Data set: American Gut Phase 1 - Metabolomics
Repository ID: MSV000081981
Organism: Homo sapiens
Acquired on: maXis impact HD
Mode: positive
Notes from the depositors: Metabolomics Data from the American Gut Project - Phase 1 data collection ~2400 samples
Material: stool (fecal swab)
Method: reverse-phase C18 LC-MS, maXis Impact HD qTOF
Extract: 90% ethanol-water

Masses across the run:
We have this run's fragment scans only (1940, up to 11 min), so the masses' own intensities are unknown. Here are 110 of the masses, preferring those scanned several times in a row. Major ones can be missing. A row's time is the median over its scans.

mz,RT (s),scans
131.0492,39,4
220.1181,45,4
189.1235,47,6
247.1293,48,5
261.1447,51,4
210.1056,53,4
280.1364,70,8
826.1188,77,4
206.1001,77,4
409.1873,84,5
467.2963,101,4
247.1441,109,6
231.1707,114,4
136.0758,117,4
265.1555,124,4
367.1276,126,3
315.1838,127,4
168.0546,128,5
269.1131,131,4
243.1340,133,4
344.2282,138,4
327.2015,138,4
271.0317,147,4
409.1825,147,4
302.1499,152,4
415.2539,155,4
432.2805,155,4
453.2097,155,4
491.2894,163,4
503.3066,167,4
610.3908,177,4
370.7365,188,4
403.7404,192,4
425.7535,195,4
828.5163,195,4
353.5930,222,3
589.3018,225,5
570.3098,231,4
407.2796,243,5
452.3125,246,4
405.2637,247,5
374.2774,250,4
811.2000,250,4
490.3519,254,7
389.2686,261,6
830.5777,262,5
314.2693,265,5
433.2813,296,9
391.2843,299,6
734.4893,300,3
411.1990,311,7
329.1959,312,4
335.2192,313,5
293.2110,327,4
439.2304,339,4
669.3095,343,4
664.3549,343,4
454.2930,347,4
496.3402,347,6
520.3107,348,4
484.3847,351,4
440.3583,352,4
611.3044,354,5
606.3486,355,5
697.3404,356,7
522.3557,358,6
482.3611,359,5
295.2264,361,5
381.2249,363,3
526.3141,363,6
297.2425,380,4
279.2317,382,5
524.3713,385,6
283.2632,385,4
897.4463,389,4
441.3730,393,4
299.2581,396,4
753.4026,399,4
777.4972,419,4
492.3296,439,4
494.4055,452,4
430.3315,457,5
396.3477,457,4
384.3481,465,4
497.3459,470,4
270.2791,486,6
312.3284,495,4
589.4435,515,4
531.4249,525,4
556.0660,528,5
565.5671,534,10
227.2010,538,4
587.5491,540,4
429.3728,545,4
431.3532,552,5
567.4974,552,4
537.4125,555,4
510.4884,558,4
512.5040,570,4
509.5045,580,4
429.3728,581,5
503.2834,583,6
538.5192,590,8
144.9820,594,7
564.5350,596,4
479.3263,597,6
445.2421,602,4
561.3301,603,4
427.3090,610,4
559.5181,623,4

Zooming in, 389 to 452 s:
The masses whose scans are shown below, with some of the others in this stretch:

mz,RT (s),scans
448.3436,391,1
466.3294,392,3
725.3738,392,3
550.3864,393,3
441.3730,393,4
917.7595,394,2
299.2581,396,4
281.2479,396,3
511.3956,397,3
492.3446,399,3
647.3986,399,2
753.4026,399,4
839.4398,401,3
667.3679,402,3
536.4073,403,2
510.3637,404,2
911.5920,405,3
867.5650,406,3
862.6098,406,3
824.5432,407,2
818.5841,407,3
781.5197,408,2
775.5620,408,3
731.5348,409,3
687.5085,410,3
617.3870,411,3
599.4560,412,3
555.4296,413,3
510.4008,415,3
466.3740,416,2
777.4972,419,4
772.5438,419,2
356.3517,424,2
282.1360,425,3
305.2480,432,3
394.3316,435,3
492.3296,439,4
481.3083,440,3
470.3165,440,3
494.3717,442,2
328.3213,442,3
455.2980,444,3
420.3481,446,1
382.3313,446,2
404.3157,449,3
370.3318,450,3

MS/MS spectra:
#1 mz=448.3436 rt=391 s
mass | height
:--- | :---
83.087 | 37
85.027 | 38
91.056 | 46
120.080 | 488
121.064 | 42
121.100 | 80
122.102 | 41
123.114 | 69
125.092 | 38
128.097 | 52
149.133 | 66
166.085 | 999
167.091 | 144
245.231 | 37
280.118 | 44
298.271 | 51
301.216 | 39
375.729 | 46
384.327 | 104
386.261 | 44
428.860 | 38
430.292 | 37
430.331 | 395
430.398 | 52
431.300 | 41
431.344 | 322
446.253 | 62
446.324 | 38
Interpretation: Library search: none. Formula: undetermined. Precursor loses CH2O2 + H2O to 384.327. By mass alone: 149.133 C11H17+, 121.100 C9H13+, 120.080 C8H10N+. Possible markers: 120.080 (phenylalanine immonium).

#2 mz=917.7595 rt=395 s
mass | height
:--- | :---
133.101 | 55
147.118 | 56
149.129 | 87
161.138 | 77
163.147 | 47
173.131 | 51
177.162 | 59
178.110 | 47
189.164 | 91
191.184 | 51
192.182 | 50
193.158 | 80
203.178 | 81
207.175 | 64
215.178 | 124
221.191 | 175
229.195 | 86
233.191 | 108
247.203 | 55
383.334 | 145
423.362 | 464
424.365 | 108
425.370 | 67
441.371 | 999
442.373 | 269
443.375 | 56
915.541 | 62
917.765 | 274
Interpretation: Ion formula probably C60H101O6+. This scan alone may not settle the call.
Assigned peaks: m/z 133.101 C10H13+ | m/z 163.147 C12H19+ | m/z 189.164 C14H21+ | m/z 203.178 C15H23+ | m/z 207.175 C14H23O+ | m/z 229.195 C17H25+ | m/z 233.191 C16H25O+ | m/z 423.362 C30H47O+ | m/z 441.371 C30H49O2+ | m/z 917.765 C60H101O6+ precursor

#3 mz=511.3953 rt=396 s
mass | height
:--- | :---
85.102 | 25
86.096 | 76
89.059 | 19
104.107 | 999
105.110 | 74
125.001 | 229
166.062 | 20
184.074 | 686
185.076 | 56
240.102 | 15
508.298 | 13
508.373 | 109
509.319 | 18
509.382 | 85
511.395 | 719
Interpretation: Composition C26H57NO6P+; not identified further. The selected precursor is its M+1 isotope peak.

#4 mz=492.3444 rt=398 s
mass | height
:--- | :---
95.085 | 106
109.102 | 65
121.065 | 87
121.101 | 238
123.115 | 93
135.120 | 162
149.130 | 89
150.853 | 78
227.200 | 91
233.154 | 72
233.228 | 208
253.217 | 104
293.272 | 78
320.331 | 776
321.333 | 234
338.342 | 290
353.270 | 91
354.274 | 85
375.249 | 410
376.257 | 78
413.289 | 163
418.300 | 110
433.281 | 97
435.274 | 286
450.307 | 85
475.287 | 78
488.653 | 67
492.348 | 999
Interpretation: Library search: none. Formula: undetermined. By mass alone: 121.101 C9H13+, 121.065 C8H9O+, 109.102 C8H13+, 95.085 C7H11+.

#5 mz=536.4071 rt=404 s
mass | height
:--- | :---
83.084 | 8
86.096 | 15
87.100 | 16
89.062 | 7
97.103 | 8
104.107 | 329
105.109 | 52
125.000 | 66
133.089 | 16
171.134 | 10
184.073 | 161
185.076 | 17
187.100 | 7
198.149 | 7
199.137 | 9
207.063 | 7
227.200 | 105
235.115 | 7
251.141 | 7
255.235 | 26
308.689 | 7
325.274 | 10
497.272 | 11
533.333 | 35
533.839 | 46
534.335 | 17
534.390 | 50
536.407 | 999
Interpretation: A weak lead: LPC O-20:1, C28H58NO6P, [M+H]+.
Assigned peaks: m/z 86.096 C5H12N+ | m/z 104.107 C5H14NO+ | m/z 125.000 C2H6O4P+ | m/z 184.073 C5H15NO4P+ | m/z 227.200 C14H27O2+ | m/z 536.407 C28H59NO6P+ precursor

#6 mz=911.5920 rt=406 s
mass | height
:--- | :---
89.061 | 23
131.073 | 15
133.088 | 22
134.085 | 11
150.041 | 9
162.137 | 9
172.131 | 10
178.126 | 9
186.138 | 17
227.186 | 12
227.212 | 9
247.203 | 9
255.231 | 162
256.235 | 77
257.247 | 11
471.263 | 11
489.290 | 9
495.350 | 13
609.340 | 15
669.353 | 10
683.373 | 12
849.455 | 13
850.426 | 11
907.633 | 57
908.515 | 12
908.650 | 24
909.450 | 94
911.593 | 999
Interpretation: Composition C44H88NaO17+; not identified further. Another ion of the same compound would help confirm this.

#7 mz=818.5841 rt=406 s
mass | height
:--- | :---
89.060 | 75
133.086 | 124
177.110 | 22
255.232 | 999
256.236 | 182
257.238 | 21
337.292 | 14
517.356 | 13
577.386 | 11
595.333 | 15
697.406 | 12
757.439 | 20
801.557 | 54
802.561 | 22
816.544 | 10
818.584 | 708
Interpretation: Likely CCCCCCCCCCCCCC(=O)OCCOCCOCCOCCOCCOCCOCCOCCOCCOCCOCCOCCOCCO or a close isomer (C40H80O15, [M+NH4]+). Likely class: Fatty Acyls.
Assigned peaks: m/z 89.060 C4H9O2+ | m/z 133.086 C6H13O3+ | m/z 255.232 C16H31O2+ | m/z 801.557 C40H81O15+ (loss of NH3) | m/z 818.584 C40H84NO15+ precursor

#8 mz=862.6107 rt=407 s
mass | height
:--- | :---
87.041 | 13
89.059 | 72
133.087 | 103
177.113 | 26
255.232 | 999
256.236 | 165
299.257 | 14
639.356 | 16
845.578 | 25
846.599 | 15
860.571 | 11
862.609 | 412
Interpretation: Likely CCCCCCCCCCCCCC(=O)OCCOCCOCCOCCOCCOCCOCCOCCOCCOCCOCCOCCOCCOCCO or a close isomer (C42H84O16, [M+NH4]+).
Assigned peaks: m/z 89.059 C4H9O2+ | m/z 133.087 C6H13O3+ | m/z 255.232 C16H31O2+ | m/z 862.609 C42H88NO16+ precursor

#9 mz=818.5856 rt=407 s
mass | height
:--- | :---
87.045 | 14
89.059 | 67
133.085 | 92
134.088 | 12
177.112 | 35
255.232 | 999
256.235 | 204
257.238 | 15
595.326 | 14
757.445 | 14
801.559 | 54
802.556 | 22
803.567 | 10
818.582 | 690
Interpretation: Likely CCCCCCCCCCCCCC(=O)OCCOCCOCCOCCOCCOCCOCCOCCOCCOCCOCCOCCOCCO or a close isomer (C40H80O15, [M+NH4]+). Likely class: Fatty Acyls.
Assigned peaks: m/z 89.059 C4H9O2+ | m/z 133.085 C6H13O3+ | m/z 255.232 C16H31O2+ | m/z 801.559 C40H81O15+ (loss of NH3) | m/z 818.582 C40H84NO15+ precursor

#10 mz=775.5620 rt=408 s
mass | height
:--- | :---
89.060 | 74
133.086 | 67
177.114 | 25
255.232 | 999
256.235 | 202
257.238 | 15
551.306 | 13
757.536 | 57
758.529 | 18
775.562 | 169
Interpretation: Ion formula probably C39H81O14+. The selected precursor is its M+2 isotope peak.

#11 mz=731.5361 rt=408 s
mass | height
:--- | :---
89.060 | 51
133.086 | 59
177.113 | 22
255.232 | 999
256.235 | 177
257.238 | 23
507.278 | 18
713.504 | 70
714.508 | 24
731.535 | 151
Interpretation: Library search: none. Candidate ion formulas, none certain: C46H71N2O5+ 0.16. By mass alone: 133.086 C6H13O3+, 89.060 C4H9O2+.

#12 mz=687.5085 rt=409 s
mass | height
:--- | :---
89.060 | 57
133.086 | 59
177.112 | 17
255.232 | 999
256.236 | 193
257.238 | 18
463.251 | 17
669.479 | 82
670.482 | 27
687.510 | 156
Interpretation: Ion formula probably C35H73O12+. The selected precursor is its M+2 isotope peak.

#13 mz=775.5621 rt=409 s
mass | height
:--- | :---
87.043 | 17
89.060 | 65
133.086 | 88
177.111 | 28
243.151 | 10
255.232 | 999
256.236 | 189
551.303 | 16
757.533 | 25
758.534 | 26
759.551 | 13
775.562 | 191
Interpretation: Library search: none. Formula: undetermined. By mass alone: 133.086 C6H13O3+, 89.060 C4H9O2+.

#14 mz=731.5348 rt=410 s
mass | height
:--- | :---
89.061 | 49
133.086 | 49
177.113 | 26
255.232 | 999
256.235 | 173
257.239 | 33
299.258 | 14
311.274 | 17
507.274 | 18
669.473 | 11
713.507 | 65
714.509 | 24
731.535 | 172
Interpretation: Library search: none. Candidate ion formulas, none certain: C39H76N2O8P+ 0.45.

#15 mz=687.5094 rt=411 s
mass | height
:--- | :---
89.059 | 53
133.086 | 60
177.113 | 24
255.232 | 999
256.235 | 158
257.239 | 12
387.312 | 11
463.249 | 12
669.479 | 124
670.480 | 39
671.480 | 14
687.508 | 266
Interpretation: Ion formula probably C35H73O12+. The selected precursor is its M+2 isotope peak.

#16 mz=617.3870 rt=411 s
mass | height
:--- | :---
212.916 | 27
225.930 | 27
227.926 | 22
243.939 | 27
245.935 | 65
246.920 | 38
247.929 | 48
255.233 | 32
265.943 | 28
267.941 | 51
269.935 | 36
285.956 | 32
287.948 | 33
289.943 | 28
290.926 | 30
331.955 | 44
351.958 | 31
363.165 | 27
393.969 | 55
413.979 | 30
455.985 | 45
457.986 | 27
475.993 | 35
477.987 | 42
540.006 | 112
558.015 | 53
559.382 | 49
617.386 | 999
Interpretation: Ion formula probably C30H58NaO11+. This scan alone may not settle the call.

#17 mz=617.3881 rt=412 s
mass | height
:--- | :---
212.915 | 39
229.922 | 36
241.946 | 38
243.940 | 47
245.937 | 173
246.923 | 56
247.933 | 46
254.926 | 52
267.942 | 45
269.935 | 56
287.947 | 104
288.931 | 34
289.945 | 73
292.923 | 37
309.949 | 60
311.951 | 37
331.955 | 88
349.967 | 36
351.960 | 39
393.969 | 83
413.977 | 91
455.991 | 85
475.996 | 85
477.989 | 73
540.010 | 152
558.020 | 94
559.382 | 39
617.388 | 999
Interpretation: Ion formula probably C30H58NaO11+. This scan alone may not settle the call.

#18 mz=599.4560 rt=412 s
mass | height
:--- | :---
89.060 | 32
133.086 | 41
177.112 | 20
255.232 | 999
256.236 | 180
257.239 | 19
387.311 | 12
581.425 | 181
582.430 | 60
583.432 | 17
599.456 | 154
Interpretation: Ion formula probably C31H65O10+. The selected precursor is its M+2 isotope peak.

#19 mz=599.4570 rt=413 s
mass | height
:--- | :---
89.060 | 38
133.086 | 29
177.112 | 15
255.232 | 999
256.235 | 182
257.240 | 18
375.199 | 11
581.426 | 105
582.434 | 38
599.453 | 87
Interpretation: Ion formula probably C31H65O10+. The selected precursor is its M+2 isotope peak.

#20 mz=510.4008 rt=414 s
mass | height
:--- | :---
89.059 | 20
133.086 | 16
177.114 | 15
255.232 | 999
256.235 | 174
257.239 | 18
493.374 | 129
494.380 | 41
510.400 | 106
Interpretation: Tentatively CCCCCCCCCCCCCC(=O)OCCOCCOCCOCCOCCOCCO or a related isomer (C26H52O8, [M+NH4]+).
Assigned peaks: m/z 255.232 C16H31O2+ | m/z 493.374 C26H53O8+ (loss of NH3) | m/z 510.400 C26H56NO8+ precursor

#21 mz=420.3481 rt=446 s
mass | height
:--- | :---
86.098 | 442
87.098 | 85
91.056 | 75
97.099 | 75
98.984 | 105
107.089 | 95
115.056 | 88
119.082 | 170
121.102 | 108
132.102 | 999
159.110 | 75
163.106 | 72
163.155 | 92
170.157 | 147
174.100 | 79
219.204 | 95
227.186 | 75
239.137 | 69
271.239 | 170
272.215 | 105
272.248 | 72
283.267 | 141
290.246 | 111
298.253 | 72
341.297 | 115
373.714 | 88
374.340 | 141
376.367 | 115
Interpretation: Ion C26H46NO3+, likely [M+H]+ of C26H45NO3; structure open.

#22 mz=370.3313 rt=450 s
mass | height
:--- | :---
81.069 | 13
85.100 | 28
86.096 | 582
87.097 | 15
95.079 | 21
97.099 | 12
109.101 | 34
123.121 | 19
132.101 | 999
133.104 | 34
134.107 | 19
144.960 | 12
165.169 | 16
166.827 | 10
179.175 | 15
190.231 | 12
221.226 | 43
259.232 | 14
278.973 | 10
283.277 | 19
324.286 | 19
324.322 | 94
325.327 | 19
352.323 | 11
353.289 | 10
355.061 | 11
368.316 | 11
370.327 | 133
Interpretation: Ion C22H44NO3+, likely [M+H]+ of C22H43NO3; structure open. Likely class: Carboxylic acids and derivatives.
Assigned peaks: m/z 86.096 C5H12N+ | m/z 132.101 C6H14NO2+ | m/z 221.226 C16H29+ (loss of C6H15NO3) | m/z 370.327 C22H44NO3+ precursor

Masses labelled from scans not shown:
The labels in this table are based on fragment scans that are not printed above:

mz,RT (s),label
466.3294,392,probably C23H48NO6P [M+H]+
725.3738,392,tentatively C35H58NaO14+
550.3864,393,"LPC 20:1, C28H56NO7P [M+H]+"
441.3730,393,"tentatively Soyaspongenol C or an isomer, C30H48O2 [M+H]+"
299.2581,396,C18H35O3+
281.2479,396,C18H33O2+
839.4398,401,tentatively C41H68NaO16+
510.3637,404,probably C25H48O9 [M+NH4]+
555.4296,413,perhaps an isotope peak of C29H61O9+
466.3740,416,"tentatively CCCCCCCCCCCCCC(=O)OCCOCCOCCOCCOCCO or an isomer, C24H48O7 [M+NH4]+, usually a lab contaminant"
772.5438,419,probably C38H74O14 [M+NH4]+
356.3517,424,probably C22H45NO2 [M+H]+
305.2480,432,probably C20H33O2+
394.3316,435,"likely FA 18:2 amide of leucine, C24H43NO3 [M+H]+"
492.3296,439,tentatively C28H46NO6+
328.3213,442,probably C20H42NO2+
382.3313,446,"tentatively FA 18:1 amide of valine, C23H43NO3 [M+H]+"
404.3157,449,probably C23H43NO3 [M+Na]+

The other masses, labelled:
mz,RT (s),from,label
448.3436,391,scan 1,unassigned
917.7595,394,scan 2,tentatively C60H101O6+
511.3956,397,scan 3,perhaps an isotope peak of C26H57NO6P+
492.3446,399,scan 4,unassigned
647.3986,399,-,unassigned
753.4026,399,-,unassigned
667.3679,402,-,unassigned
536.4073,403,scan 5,"tentatively LPC O-20:1, C28H58NO6P [M+H]+"
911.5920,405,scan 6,probably C44H88NaO17+
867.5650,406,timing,"probably [M+Na]+ of the molecule that gives 862.6098 (C42H84O16), usually a lab contaminant"
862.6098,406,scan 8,"likely CCCCCCCCCCCCCC(=O)OCCOCCOCCOCCOCCOCCOCCOCCOCCOCCOCCOCCOCCOCCO or an isomer, C42H84O16 [M+NH4]+, usually a lab contaminant"
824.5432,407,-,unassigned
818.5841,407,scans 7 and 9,"likely CCCCCCCCCCCCCC(=O)OCCOCCOCCOCCOCCOCCOCCOCCOCCOCCOCCOCCOCCO or an isomer, C40H80O15 [M+NH4]+, usually a lab contaminant"
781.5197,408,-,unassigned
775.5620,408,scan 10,perhaps an isotope peak of C39H81O14+
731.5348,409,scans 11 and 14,unassigned
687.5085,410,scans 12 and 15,perhaps an isotope peak of C35H73O12+
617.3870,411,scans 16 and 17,tentatively C30H58NaO11+
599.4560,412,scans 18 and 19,perhaps an isotope peak of C31H65O10+
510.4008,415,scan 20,"tentatively CCCCCCCCCCCCCC(=O)OCCOCCOCCOCCOCCOCCO or an isomer, C26H52O8 [M+NH4]+, usually a lab contaminant"
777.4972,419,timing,probably [M+Na]+ of the molecule that gives 772.5438 (C38H74O14)
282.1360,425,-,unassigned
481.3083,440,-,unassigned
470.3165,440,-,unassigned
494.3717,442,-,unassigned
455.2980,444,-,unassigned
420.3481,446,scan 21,probably C26H45NO3 [M+H]+
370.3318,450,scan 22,probably C22H43NO3 [M+H]+

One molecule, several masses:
- At 406 s, 2 masses probably come from one molecule, likely CCCCCCCCCCCCCC(=O)OCCOCCOCCOCCOCCOCCOCCOCCOCCOCCOCCOCCOCCOCCO or an isomer (C42H84O16), usually a lab contaminant: 862.6098 [M+NH4]+ and 867.5650 [M+Na]+.
- At 419 s, 2 masses probably come from one molecule, C38H74O14: 772.5438 [M+NH4]+ and 777.4972 [M+Na]+.